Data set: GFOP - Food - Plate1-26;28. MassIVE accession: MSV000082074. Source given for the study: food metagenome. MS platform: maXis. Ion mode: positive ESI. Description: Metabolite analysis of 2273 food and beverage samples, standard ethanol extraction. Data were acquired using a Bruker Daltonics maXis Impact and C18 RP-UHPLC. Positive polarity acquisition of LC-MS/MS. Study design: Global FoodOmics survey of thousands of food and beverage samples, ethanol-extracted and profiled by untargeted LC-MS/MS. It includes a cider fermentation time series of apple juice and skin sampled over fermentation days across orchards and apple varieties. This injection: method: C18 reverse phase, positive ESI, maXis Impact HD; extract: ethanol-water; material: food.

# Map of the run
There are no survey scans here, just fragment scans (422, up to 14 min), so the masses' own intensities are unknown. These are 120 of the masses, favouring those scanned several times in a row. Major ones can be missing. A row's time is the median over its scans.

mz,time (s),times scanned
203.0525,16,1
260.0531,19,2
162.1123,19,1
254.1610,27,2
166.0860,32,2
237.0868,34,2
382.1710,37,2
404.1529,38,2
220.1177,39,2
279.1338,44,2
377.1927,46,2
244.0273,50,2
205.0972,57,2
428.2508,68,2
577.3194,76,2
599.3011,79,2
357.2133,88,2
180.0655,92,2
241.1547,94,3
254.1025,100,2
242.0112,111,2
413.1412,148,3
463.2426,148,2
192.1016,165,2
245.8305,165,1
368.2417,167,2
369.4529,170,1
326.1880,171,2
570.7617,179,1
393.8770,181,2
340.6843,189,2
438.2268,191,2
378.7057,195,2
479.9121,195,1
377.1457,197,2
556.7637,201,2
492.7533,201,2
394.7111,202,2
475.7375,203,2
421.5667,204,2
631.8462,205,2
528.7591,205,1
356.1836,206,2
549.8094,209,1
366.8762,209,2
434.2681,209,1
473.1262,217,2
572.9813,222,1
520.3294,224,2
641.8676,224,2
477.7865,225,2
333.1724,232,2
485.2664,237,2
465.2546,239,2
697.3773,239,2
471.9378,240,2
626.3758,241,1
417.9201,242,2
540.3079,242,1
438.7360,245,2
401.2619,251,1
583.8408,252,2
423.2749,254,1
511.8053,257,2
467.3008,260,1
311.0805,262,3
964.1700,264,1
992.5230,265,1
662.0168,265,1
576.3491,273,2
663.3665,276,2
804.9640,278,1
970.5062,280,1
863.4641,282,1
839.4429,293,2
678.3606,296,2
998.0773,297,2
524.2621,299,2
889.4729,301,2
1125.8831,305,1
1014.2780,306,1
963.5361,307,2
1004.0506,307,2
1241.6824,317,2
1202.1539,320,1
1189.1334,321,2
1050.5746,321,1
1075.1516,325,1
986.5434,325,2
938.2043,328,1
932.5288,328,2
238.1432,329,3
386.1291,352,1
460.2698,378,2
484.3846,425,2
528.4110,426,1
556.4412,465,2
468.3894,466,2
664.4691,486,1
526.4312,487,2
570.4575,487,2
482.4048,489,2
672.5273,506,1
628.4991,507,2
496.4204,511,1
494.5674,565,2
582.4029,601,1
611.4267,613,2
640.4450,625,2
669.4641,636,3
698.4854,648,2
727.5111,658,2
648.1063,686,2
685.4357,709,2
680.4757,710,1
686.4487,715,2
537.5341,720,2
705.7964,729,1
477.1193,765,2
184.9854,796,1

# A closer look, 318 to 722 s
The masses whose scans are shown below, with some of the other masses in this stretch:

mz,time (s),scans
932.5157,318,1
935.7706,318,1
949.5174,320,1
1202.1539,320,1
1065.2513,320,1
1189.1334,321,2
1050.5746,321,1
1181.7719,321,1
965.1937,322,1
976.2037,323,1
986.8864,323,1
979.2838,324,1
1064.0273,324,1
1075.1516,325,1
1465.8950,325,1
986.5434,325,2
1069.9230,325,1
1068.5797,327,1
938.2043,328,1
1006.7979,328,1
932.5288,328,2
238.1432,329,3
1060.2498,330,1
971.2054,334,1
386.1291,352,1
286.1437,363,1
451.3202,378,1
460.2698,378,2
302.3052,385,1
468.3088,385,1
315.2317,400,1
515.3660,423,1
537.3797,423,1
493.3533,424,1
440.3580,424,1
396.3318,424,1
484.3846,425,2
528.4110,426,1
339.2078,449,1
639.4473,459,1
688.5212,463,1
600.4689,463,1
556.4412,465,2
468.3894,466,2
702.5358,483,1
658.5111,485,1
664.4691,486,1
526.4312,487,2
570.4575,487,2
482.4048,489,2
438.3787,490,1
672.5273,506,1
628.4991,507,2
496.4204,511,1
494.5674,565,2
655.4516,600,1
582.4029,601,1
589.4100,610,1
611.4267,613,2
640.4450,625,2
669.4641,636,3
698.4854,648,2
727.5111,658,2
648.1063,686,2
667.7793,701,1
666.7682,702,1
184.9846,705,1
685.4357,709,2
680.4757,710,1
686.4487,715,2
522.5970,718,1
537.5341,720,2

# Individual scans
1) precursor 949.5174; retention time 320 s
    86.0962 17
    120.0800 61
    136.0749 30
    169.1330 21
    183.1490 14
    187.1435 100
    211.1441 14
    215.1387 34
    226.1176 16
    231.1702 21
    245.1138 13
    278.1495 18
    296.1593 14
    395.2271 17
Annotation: Small ions: 169.1330 C9H17N2O+, 136.0749 C8H10NO+, 120.0800 C8H10N+, 86.0962 C5H12N+. Commonly read as 136.0749 (tyrosine immonium), 120.0800 (phenylalanine immonium), 86.0962 (leucine or isoleucine immonium), though other structures fit.

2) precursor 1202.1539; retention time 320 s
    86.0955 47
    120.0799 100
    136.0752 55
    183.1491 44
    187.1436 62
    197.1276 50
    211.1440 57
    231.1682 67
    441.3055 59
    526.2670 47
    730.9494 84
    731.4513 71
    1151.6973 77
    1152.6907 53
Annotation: Small ions: 136.0752 C8H10NO+, 120.0799 C8H10N+, 86.0955 C5H12N+. Commonly read as 136.0752 (tyrosine immonium), 120.0799 (phenylalanine immonium), 86.0955 (leucine or isoleucine immonium), though other structures fit.

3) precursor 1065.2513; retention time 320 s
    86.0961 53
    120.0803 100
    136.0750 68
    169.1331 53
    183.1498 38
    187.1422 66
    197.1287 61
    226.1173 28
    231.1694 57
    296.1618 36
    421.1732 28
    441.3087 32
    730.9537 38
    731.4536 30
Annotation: Small ions: 169.1331 C9H17N2O+, 136.0750 C8H10NO+, 120.0803 C8H10N+, 86.0961 C5H12N+. Commonly read as 136.0750 (tyrosine immonium), 120.0803 (phenylalanine immonium), 86.0961 (leucine or isoleucine immonium), though other structures fit.

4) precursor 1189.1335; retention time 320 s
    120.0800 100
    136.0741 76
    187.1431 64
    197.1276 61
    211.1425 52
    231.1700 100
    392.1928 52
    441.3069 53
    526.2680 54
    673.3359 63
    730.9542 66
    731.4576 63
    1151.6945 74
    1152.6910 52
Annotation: Small ions: 120.0800 C8H10N+. Commonly read as 120.0800 (phenylalanine immonium), though other structures fit.

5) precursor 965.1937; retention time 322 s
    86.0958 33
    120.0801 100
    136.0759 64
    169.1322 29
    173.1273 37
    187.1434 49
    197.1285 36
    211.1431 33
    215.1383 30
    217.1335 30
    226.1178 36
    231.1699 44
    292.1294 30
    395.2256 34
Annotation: Small ions: 136.0759 C8H10NO+, 120.0801 C8H10N+, 86.0958 C5H12N+. Commonly read as 136.0759 (tyrosine immonium), 120.0801 (phenylalanine immonium), 86.0958 (leucine or isoleucine immonium), though other structures fit.

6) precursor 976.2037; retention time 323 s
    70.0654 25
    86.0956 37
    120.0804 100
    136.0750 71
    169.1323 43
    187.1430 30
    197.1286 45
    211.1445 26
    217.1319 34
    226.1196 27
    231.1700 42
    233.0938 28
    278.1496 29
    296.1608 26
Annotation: Small ions: 136.0750 C8H10NO+, 120.0804 C8H10N+, 86.0956 C5H12N+, 70.0654 C4H8N+. Commonly read as 136.0750 (tyrosine immonium), 120.0804 (phenylalanine immonium), 86.0956 (leucine or isoleucine immonium), though other structures fit.

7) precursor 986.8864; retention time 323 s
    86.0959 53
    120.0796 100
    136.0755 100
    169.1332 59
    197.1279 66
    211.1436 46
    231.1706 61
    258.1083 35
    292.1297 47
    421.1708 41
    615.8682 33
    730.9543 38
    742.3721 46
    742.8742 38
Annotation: Small ions: 169.1332 C9H17N2O+, 136.0755 C8H10NO+, 120.0796 C8H10N+, 86.0959 C5H12N+. Commonly read as 136.0755 (tyrosine immonium), 120.0796 (phenylalanine immonium), 86.0959 (leucine or isoleucine immonium), though other structures fit.

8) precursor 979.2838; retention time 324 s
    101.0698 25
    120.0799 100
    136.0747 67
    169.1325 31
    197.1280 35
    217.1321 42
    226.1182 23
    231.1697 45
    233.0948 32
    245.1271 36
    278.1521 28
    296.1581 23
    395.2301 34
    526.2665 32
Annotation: Small ions: 120.0799 C8H10N+. Commonly read as 120.0799 (phenylalanine immonium), though other structures fit.

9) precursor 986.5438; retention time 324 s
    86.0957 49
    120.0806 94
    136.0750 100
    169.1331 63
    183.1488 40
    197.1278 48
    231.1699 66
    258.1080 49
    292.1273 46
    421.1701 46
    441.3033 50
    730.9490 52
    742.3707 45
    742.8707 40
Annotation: Small ions: 169.1331 C9H17N2O+, 136.0750 C8H10NO+, 120.0806 C8H10N+, 86.0957 C5H12N+. Commonly read as 136.0750 (tyrosine immonium), 120.0806 (phenylalanine immonium), 86.0957 (leucine or isoleucine immonium), though other structures fit.

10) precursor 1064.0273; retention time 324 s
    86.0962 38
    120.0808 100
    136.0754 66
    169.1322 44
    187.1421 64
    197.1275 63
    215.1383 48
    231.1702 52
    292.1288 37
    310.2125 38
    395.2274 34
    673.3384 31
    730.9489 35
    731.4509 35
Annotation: Small ions: 136.0754 C8H10NO+, 120.0808 C8H10N+, 86.0962 C5H12N+. Commonly read as 136.0754 (tyrosine immonium), 120.0808 (phenylalanine immonium), 86.0962 (leucine or isoleucine immonium), though other structures fit.

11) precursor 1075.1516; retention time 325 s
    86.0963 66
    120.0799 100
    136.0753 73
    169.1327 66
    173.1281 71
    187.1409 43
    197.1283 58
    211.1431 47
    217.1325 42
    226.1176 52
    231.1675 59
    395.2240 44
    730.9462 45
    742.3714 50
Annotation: Small ions: 173.1281 C8H17N2O2+, 169.1327 C9H17N2O+, 136.0753 C8H10NO+, 120.0799 C8H10N+, 86.0963 C5H12N+. Commonly read as 136.0753 (tyrosine immonium), 120.0799 (phenylalanine immonium), 86.0963 (leucine or isoleucine immonium), though other structures fit.

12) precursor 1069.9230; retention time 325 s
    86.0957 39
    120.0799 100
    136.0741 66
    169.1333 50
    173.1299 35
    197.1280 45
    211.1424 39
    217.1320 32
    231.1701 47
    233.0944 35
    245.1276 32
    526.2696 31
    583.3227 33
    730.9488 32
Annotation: Small ions: 169.1333 C9H17N2O+, 120.0799 C8H10N+, 86.0957 C5H12N+. Commonly read as 120.0799 (phenylalanine immonium), 86.0957 (leucine or isoleucine immonium), though other structures fit.

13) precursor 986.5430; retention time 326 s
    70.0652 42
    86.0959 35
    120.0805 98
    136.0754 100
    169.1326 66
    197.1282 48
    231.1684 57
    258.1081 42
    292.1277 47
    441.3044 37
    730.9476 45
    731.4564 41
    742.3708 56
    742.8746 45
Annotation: Small ions: 136.0754 C8H10NO+, 120.0805 C8H10N+, 86.0959 C5H12N+, 70.0652 C4H8N+. Commonly read as 136.0754 (tyrosine immonium), 120.0805 (phenylalanine immonium), 86.0959 (leucine or isoleucine immonium), though other structures fit.

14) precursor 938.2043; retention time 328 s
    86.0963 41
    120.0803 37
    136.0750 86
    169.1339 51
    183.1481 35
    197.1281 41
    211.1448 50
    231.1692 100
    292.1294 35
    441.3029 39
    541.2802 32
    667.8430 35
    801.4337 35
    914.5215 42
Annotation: Small ions: 136.0750 C8H10NO+, 120.0803 C8H10N+, 86.0963 C5H12N+. Commonly read as 136.0750 (tyrosine immonium), 120.0803 (phenylalanine immonium), 86.0963 (leucine or isoleucine immonium), though other structures fit.

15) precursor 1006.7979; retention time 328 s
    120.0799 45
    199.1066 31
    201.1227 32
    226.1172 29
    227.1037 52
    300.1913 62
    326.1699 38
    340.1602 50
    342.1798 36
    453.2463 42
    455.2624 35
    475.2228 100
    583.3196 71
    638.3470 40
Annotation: Small ions: 120.0799 C8H10N+. Commonly read as 120.0799 (phenylalanine immonium), though other structures fit.

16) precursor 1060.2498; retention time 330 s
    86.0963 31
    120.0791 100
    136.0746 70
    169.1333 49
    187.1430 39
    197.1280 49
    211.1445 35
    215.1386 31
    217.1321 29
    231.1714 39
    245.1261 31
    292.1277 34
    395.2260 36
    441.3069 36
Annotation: Small ions: 169.1333 C9H17N2O+, 86.0963 C5H12N+. Commonly read as 86.0963 (leucine or isoleucine immonium), though other structures fit.

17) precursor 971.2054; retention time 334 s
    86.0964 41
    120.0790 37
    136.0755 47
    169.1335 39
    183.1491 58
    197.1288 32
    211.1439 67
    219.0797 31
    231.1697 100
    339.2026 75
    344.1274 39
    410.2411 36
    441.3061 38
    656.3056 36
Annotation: Small ions: 169.1335 C9H17N2O+, 136.0755 C8H10NO+, 86.0964 C5H12N+. Commonly read as 136.0755 (tyrosine immonium), 86.0964 (leucine or isoleucine immonium), though other structures fit.

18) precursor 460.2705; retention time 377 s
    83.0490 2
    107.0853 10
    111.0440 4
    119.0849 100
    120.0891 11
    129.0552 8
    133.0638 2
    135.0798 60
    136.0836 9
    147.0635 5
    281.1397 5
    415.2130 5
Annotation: Tentative composition C26H38NO6+. This scan alone may not settle the call.
Peak assignments:
  107.0853: C8H11+
  119.0849: C9H11+
  135.0798: C9H11O+

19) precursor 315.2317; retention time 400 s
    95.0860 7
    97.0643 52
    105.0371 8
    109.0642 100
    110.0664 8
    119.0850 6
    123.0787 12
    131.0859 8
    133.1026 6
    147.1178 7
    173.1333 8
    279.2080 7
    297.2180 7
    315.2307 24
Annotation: Tentatively progesterone, CC(=O)C1CCC2C3CCC4=CC(=O)CCC4(C)C3CCC12C (C21H30O2, [M+H]+). This scan alone may not settle the call.
Peak assignments:
  95.0860: C7H11+
  97.0643: C6H9O+
  109.0642: C7H9O+
  119.0850: C9H11+
  131.0859: C10H11+
  315.2307: C21H31O2+ precursor
Structure candidates for C21H30O2 [M+H]+, most likely first:
  progesterone, CC(=O)C1CCC2C3CCC4=CC(=O)CCC4(C)C3CCC12C 51%
  CC(=O)C1CCC2C1CCC1(C)C2CCC2=CC(=O)CCC21C 15%
  CC(=O)C1CCC2C3CCC4=CC(=O)CCC4C3(C)CCC12C 6%
  CC(=O)C1CCC2C3CCC4=CCC(=O)CC4(C)C3CCC12C 4%
  not listed 24%

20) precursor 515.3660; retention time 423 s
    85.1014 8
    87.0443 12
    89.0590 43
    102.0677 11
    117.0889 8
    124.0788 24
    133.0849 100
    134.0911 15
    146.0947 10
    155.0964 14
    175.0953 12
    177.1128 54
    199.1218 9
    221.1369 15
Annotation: Small ions: 89.0590 C4H9O2+, 87.0443 C4H7O2+, 85.1014 C6H13+. Commonly read as 89.0590 (polyethylene glycol unit), though other structures fit.

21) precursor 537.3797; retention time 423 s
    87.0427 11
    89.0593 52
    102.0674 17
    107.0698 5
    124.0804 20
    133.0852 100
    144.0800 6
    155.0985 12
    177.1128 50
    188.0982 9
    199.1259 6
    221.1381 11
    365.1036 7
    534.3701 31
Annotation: Small ions: 144.0800 C10H10N+, 133.0852 C6H13O3+, 107.0698 C4H11O3+, 89.0593 C4H9O2+. Commonly read as 133.0852 (polyethylene glycol unit), 89.0593 (polyethylene glycol unit), though other structures fit.

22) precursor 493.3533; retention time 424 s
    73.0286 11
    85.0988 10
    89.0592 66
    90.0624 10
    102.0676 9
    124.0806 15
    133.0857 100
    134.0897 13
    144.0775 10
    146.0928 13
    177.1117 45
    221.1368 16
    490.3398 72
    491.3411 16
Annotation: Small ions: 133.0857 C6H13O3+, 89.0592 C4H9O2+, 73.0286 C3H5O2+. Commonly read as 133.0857 (polyethylene glycol unit), 89.0592 (polyethylene glycol unit), though other structures fit.

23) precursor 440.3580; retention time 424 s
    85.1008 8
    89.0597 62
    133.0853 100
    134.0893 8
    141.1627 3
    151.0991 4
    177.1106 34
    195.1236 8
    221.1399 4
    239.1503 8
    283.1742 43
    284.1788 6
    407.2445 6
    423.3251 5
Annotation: Tentatively CCCCCCCCCCOCCOCCOCCOCCOCCOCCO or a related isomer (C22H46O7, [M+NH4]+). Likely class: Organooxygen compounds.
Peak assignments:
  85.1008: C6H13+
  89.0597: C4H9O2+
  133.0853: C6H13O3+
  177.1106: C8H17O4+
  283.1742: C12H27O7+
Structure candidates for C22H46O7 [M+NH4]+, most likely first:
  CCCCCCCCCCOCCOCCOCCOCCOCCOCCO 42%
  CCCCCCCCC(C)OCCOCCOCCOCCOCCOCCO (in silico) 5%
  CCCCCC(CCC)COCCOCCOCCOCCOCCOCCO 5%
  not listed 48%

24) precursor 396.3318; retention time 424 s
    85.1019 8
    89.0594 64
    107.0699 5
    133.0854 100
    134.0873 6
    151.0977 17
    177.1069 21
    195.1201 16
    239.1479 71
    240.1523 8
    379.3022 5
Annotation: Tentatively 2-[2-[2-[2-(2-decoxyethoxy)ethoxy]ethoxy]ethoxy]ethanol, CCCCCCCCCCOCCOCCOCCOCCOCCO or a related isomer (C20H42O6, [M+NH4]+). Likely class: Organooxygen compounds.
Peak assignments:
  89.0594: C4H9O2+
  107.0699: C4H11O3+
  133.0854: C6H13O3+
  151.0977: C9H13NO+•
  239.1479: C10H23O6+

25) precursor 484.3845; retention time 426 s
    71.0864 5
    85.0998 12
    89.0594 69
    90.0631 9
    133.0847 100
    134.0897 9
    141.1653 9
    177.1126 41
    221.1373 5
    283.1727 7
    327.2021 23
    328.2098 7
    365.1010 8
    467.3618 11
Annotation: Likely formula C24H50O8 ([M+NH4]+, ion C24H54NO8+). This scan alone may not settle the call.
Peak assignments:
  89.0594: C4H9O2+
  133.0847: C6H13O3+
  221.1373: C10H21O5+
Structure candidates for C24H50O8 [M+NH4]+, most likely first:
  CCCCCCCCCCOCCOCCOCCOCCOCCOCCOCCO 35%
  not listed 65%

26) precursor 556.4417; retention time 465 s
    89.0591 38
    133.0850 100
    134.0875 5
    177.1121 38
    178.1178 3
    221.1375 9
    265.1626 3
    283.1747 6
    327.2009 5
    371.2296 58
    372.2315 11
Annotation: [M+NH4]+ of C28H58O9; probably Octaethylene glycol monododecyl ether, CCCCCCCCCCCCOCCOCCOCCOCCOCCOCCOCCOCCO or a near isomer. Likely class: Organooxygen compounds.
Peak assignments:
  89.0591: C4H9O2+
  133.0850: C6H13O3+
  177.1121: C8H17O4+
  221.1375: C10H21O5+
  283.1747: C12H27O7+
  327.2009: C14H31O8+

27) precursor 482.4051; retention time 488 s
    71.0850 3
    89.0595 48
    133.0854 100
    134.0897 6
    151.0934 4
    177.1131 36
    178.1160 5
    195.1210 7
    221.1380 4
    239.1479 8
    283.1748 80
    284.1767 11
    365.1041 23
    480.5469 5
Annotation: Likely formula C25H52O7 ([M+NH4]+, ion C25H56NO7+). Likely class: Organooxygen compounds.
Peak assignments:
  195.1210: C8H19O5+
  239.1479: C10H23O6+
  283.1748: C12H27O7+
Structure candidates for C25H52O7 [M+NH4]+, most likely first:
  CCCCCCCCCCCCCOCCOCCOCCOCCOCCOCCO 24%
  CCCCCCCCCCCC(C)OCCOCCOCCOCCOCCOCCO (in silico) 8%
  not listed 68%

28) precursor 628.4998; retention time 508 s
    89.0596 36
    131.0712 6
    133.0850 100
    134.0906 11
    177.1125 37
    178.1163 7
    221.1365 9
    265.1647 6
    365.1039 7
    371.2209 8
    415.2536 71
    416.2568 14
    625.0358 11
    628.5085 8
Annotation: Likely formula C32H66O10 ([M+NH4]+, ion C32H70NO10+). Likely class: Organooxygen compounds.
Peak assignments:
  89.0596: C4H9O2+
  133.0850: C6H13O3+
  221.1365: C10H21O5+
  415.2536: C18H39O10+
Structure candidates for C32H66O10 [M+NH4]+, most likely first:
  CCCCCCCCCCCCCCOCCOCCOCCOCCOCCOCCOCCOCCOCCO 29%
  CCCCCCCCCCCCC(C)OCCOCCOCCOCCOCCOCCOCCOCCOCCO (in silico) 4%
  not listed 67%

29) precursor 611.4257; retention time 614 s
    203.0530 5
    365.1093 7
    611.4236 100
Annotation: Tentative composition C36H60NaO6+. This scan alone may not settle the call.

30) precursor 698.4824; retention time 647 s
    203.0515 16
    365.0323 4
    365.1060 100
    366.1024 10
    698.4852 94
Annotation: Tentative composition C39H70O8P+. What was isolated is the M+1 isotope of that ion.

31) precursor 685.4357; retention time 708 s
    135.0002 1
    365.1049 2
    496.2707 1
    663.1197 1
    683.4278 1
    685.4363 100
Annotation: Tentatively Tris(2,4-di-tert-butylphenyl)phosphate, CC(C)(C)c1ccc(OP(=O)(Oc2ccc(C(C)(C)C)cc2C(C)(C)C)Oc2ccc(C(C)(C)C)cc2C(C)(C)C)c(C(C)(C)C)c1 or a related isomer (C42H63O4P, [M+Na]+). This ion alone may not settle the call.

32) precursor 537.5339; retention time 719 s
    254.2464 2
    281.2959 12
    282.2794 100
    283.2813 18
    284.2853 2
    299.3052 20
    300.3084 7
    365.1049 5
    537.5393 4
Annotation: The ion is C34H69N2O2+. This scan alone may not settle the call.

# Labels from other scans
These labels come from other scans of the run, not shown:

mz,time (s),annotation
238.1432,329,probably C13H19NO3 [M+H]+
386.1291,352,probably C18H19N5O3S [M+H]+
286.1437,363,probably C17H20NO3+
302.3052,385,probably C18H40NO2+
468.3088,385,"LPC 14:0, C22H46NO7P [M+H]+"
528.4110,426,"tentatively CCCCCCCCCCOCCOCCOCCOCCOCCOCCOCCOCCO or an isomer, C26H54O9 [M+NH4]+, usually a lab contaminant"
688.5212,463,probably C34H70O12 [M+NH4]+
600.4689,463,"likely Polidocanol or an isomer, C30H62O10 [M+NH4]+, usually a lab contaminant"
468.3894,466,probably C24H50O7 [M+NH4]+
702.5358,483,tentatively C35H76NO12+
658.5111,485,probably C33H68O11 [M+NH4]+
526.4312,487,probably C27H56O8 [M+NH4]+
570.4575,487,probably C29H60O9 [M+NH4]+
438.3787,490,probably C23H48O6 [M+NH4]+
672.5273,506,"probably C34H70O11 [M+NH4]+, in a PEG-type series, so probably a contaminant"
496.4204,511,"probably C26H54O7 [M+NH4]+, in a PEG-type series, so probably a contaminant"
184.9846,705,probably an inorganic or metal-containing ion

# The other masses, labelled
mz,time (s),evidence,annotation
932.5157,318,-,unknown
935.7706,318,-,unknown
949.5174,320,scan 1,unknown
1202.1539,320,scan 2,unknown
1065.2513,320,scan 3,unknown
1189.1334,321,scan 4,unknown
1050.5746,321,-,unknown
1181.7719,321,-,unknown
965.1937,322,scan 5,unknown
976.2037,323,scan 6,unknown
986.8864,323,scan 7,unknown
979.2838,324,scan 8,unknown
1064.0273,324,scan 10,unknown
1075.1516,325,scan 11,unknown
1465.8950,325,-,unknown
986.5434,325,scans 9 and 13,unknown
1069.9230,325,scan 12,unknown
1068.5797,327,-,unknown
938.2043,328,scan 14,unknown
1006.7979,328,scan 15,unknown
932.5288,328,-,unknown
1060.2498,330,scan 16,unknown
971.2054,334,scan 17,unknown
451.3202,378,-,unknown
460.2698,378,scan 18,tentatively C26H38NO6+
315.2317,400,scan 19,"tentatively progesterone, C21H30O2 [M+H]+"
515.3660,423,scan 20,unknown
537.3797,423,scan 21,unknown
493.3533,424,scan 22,unknown
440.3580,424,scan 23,"tentatively CCCCCCCCCCOCCOCCOCCOCCOCCOCCO or an isomer, C22H46O7 [M+NH4]+, usually a lab contaminant"
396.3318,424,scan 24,"tentatively 2-[2-[2-[2-(2-decoxyethoxy)ethoxy]ethoxy]ethoxy]ethanol or an isomer, C20H42O6 [M+NH4]+, usually a lab contaminant"
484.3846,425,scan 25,probably C24H50O8 [M+NH4]+
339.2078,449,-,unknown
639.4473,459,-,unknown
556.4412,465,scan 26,"likely Octaethylene glycol monododecyl ether or an isomer, C28H58O9 [M+NH4]+, usually a lab contaminant"
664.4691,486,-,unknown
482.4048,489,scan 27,probably C25H52O7 [M+NH4]+
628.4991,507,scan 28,"probably C32H66O10 [M+NH4]+, in a PEG-type series, so probably a contaminant"
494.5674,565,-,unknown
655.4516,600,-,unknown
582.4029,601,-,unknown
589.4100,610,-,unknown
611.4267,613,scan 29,tentatively C36H60NaO6+
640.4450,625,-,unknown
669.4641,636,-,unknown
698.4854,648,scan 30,perhaps an isotope peak of C39H70O8P+
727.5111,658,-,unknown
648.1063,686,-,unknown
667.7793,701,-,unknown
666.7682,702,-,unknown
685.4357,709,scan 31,"tentatively Tris(2,4-di-tert-butylphenyl)phosphate or an isomer, C42H63O4P [M+Na]+, usually a lab contaminant"
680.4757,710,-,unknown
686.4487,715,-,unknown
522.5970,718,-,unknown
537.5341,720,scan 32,probably C34H69N2O2+